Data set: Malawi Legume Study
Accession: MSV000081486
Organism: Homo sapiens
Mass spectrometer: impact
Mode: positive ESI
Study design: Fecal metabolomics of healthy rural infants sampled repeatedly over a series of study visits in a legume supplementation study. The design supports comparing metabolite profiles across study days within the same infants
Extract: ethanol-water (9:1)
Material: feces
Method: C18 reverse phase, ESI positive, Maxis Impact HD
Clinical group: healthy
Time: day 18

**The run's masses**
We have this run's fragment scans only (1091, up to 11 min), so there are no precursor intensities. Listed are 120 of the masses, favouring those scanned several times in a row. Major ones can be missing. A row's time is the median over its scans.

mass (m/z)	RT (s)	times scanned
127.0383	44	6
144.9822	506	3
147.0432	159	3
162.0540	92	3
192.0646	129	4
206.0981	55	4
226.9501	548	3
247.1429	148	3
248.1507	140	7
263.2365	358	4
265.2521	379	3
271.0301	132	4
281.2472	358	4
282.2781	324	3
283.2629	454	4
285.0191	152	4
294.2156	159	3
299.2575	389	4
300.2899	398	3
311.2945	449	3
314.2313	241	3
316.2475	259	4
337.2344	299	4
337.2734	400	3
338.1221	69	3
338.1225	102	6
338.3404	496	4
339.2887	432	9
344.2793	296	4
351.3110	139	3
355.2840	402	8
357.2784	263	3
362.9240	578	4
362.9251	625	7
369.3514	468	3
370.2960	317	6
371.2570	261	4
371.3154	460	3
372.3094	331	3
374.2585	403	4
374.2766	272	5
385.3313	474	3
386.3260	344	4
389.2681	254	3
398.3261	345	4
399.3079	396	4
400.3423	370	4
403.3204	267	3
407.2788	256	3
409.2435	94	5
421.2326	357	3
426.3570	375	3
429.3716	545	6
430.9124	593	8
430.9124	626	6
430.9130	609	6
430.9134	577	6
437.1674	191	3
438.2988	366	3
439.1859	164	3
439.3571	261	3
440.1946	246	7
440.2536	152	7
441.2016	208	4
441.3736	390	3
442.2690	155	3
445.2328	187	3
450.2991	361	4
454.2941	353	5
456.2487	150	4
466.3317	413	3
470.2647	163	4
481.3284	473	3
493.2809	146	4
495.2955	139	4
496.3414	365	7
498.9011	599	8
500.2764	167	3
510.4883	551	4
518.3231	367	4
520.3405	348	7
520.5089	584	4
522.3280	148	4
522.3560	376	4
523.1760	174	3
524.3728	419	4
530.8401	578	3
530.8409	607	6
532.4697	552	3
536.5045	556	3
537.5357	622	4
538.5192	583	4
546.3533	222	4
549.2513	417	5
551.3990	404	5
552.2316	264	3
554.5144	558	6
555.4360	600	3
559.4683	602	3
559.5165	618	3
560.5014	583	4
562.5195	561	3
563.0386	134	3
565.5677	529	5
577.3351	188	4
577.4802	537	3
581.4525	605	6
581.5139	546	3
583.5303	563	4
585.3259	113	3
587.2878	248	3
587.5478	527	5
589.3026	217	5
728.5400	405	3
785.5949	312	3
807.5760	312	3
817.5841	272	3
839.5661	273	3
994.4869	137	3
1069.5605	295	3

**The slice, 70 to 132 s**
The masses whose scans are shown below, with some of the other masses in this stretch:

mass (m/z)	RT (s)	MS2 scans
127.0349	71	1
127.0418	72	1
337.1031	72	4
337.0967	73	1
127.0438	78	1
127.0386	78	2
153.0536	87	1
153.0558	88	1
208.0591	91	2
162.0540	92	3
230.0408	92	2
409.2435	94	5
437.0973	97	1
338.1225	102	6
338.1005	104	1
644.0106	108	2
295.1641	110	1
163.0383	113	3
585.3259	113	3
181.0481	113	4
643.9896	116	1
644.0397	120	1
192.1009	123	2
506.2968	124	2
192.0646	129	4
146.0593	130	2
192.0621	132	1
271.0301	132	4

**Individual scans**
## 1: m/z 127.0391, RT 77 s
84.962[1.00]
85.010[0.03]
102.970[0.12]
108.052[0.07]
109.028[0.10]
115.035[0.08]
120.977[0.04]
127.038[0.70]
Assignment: Reads as inorganic or metal-containing ion.

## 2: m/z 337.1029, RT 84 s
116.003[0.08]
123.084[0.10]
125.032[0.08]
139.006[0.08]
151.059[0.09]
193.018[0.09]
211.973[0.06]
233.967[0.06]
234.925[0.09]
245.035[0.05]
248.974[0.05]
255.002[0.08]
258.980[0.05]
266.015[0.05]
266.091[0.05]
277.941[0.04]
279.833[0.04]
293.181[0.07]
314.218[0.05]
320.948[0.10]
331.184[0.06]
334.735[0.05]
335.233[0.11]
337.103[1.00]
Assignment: Best ion formula, uncertain: C19H17N2O2S+. This scan alone may not settle the call.

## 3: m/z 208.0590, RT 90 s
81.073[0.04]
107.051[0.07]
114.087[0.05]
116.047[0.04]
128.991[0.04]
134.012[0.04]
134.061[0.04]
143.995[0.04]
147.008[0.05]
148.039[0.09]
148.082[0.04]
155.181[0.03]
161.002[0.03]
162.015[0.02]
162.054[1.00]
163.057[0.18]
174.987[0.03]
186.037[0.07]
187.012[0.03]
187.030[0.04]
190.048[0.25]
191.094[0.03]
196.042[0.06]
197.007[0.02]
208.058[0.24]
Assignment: C10H10NO4+; most likely C10H9NO4 as [M+H]+. No structure assigned. This scan alone may not settle the call.

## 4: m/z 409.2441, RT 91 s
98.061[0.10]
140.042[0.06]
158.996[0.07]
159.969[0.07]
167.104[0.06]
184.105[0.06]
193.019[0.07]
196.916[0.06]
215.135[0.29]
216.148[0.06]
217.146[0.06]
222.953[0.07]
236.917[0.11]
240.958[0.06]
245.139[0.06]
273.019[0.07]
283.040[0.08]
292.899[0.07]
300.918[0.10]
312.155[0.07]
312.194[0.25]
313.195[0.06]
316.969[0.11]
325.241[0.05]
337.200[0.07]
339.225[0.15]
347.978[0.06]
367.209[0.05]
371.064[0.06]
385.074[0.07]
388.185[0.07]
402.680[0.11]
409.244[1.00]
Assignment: Ion formula C20H33N4O5+; adduct and structure open. This scan alone may not settle the call.

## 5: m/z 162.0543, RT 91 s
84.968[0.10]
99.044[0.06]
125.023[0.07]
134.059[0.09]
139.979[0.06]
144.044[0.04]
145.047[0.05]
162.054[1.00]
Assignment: Best ion formula, uncertain: C9H8NO2+. This scan alone may not settle the call.

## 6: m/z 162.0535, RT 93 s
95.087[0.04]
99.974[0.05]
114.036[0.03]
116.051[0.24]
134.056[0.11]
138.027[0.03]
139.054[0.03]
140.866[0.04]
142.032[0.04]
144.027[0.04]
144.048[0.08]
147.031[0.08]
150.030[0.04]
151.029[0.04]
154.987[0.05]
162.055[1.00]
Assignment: Ion formula C9H8NO2+; adduct and structure open. This scan alone may not settle the call.

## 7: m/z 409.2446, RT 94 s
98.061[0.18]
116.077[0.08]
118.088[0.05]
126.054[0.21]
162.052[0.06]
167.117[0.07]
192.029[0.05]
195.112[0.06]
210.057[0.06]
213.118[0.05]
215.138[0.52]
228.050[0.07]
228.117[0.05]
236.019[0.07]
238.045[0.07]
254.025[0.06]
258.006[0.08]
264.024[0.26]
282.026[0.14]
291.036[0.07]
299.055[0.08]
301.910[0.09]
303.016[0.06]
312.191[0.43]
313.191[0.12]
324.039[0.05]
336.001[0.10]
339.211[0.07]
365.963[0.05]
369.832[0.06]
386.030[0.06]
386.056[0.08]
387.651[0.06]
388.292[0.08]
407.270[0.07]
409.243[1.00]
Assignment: C20H33N4O5+; most likely C20H32N4O5 as [M+H]+. No structure assigned. Likely class: Polypeptides. This scan alone may not settle the call.
Ranked candidates for C20H32N4O5 [M+H]+:
  CC(C)C(NC(=O)C1CCCN1C(=O)C1CCCN1C(=O)C1CCCN1)C(=O)O (in silico): 0.19
  other: 0.81

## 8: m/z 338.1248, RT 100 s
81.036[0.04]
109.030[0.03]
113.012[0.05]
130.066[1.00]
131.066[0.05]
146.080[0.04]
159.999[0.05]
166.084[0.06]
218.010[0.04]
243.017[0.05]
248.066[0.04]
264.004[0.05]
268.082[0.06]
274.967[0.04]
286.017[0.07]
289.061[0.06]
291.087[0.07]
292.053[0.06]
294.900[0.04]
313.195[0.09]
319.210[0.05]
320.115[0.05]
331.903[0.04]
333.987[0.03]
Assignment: Best ion formula, uncertain: C16H20NO7+. This scan alone may not settle the call.

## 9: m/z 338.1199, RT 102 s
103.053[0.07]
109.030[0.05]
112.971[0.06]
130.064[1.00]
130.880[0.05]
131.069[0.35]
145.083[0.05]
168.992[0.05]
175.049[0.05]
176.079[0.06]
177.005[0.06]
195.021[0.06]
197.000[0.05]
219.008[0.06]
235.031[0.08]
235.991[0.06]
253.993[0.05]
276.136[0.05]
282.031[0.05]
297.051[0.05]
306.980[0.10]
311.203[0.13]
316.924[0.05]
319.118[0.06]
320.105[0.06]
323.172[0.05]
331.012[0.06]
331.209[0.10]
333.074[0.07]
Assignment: Best ion formula, uncertain: C16H20NO7+. This scan alone may not settle the call.

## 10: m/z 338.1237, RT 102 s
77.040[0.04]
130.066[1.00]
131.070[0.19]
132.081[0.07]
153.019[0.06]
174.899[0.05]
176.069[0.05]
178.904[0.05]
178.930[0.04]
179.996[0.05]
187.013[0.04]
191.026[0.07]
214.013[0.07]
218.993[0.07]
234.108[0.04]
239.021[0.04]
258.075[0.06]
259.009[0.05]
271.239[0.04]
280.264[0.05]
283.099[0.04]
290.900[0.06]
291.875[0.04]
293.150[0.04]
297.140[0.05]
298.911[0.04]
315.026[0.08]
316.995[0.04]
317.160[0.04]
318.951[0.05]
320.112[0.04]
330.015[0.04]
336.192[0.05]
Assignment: Best ion formula, uncertain: C16H20NO7+.

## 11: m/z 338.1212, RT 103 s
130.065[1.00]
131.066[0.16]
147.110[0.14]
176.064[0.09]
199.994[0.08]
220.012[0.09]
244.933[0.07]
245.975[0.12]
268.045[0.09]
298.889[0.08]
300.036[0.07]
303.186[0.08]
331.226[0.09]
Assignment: Best ion formula, uncertain: C16H20NO7+. This scan alone may not settle the call.

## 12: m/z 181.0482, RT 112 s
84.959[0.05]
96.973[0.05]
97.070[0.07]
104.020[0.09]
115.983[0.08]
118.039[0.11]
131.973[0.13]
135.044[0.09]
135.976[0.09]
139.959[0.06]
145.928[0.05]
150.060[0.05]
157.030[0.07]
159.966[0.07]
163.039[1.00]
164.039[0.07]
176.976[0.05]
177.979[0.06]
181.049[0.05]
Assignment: C9H9O4+; most likely C9H8O4 as [M+H]+. No structure assigned.

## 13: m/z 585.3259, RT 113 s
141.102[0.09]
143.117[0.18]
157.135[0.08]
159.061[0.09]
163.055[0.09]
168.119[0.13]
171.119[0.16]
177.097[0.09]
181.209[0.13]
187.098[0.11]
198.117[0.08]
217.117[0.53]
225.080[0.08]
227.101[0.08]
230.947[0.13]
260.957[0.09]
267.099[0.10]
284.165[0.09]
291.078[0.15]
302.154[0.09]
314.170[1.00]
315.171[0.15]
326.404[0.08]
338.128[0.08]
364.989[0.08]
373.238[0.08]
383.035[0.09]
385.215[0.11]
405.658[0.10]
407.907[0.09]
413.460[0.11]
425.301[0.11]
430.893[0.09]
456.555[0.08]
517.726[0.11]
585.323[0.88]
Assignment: C26H45N6O9+; most likely C26H44N6O9 as [M+H]+. No structure assigned. Likely class: Polypeptides. This scan alone may not settle the call.
Ranked candidates for C26H44N6O9 [M+H]+:
  CC(N)C(=O)NC(C(=O)NC(C(=O)N1CCCC1C(=O)N1CCCC1C(=O)NC(C(=O)O)C(C)O)C(C)O)C(C)C (in silico): 0.12
  other: 0.88

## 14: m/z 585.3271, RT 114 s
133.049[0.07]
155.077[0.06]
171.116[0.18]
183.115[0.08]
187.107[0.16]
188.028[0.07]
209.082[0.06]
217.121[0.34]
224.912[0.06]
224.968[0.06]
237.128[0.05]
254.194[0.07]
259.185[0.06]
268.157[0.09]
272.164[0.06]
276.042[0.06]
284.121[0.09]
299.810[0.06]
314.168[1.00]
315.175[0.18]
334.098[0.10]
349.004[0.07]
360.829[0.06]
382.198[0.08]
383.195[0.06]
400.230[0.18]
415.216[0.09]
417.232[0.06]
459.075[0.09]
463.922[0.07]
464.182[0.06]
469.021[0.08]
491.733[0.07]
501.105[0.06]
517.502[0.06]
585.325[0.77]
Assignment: C26H45N6O9+; most likely C26H44N6O9 as [M+H]+. No structure assigned. Likely class: Polypeptides. This scan alone may not settle the call.
Ranked candidates for C26H44N6O9 [M+H]+:
  CC(N)C(=O)NC(C(=O)NC(C(=O)N1CCCC1C(=O)N1CCCC1C(=O)NC(C(=O)O)C(C)O)C(C)O)C(C)C (in silico): 0.12
  other: 0.88

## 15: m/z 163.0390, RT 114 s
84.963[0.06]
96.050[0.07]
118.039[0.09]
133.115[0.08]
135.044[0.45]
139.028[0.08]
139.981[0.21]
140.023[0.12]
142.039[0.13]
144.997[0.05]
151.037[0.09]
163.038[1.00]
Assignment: Best ion formula, uncertain: C9H7O3+.

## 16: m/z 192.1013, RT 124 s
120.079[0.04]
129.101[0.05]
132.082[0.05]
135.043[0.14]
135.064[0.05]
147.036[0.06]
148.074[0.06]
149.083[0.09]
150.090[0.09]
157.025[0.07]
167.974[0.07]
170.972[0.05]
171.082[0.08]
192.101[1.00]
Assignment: Ion formula C11H14NO2+; adduct and structure open.

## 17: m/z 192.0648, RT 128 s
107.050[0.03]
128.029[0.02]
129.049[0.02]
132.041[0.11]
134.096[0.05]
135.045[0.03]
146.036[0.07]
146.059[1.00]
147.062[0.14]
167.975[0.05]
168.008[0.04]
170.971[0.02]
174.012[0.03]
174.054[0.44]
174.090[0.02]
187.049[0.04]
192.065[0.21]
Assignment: Tentatively (2-oxo-2,3-dihydro-1H-indol-3-yl)acetic acid, O=C(O)CC1C(O)=Nc2ccccc21 (C10H9NO3, [M+H]+). This scan alone may not settle the call.
Ranked candidates for C10H9NO3 [M+H]+:
  (2-oxo-2,3-dihydro-1H-indol-3-yl)acetic acid, O=C(O)CC1C(O)=Nc2ccccc21: 0.57
  5-hydroxyindole-3-acetic acid, O=C(O)Cc1c[nH]c2ccc(O)cc12: 0.04
  other: 0.39

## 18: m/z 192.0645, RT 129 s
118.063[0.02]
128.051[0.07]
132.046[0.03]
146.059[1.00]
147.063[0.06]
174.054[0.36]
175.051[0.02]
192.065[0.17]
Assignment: Likely (2-oxo-2,3-dihydro-1H-indol-3-yl)acetic acid, O=C(O)CC1C(O)=Nc2ccccc21 (C10H9NO3, [M+H]+). Likely class: Indoles and derivatives.
Ranked candidates for C10H9NO3 [M+H]+:
  (2-oxo-2,3-dihydro-1H-indol-3-yl)acetic acid, O=C(O)CC1C(O)=Nc2ccccc21: 0.78
  4-hydroxy-1,2-dihydroquinoline-2-carboxylic acid, O=C(O)C1C=C(O)c2ccccc2N1: 0.03
  other: 0.19

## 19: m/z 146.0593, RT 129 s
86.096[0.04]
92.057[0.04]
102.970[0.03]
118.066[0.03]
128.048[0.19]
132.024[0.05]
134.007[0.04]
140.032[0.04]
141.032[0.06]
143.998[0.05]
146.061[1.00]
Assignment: Best ion formula, uncertain: C9H8NO+. May be an in-source fragment.

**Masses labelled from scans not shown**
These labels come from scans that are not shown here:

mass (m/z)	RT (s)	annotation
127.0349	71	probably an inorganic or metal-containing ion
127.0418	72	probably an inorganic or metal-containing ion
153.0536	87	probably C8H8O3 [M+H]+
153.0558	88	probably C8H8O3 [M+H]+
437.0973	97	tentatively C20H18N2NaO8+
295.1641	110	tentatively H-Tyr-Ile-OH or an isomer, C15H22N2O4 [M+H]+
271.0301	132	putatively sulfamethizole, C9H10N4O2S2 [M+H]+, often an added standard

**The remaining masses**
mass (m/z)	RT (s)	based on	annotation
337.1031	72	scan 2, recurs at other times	tentatively C19H17N2O2S+ (perhaps background, or a peak's tail)
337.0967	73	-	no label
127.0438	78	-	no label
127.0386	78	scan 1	probably an inorganic or metal-containing ion
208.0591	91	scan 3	probably C10H9NO4 [M+H]+
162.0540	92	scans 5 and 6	tentatively C9H8NO2+
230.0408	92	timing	probably [M+Na]+ of the molecule that gives 208.0591 (C10H9NO4)
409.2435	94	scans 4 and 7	probably C20H32N4O5 [M+H]+
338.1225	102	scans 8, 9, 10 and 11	tentatively C16H20NO7+
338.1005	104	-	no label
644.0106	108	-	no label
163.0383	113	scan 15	tentatively C9H7O3+
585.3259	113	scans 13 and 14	probably C26H44N6O9 [M+H]+
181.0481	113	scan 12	probably C9H8O4 [M+H]+
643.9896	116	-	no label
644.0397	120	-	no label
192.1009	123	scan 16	probably C11H14NO2+
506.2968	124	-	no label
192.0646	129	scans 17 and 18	likely (2-oxo-2,3-dihydro-1H-indol-3-yl)acetic acid, C10H9NO3 [M+H]+
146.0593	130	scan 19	tentatively C9H8NO+
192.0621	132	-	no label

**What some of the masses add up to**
- At 91 s, 2 masses probably come from one molecule, C10H9NO4: 208.0591 [M+H]+ and 230.0408 [M+Na]+.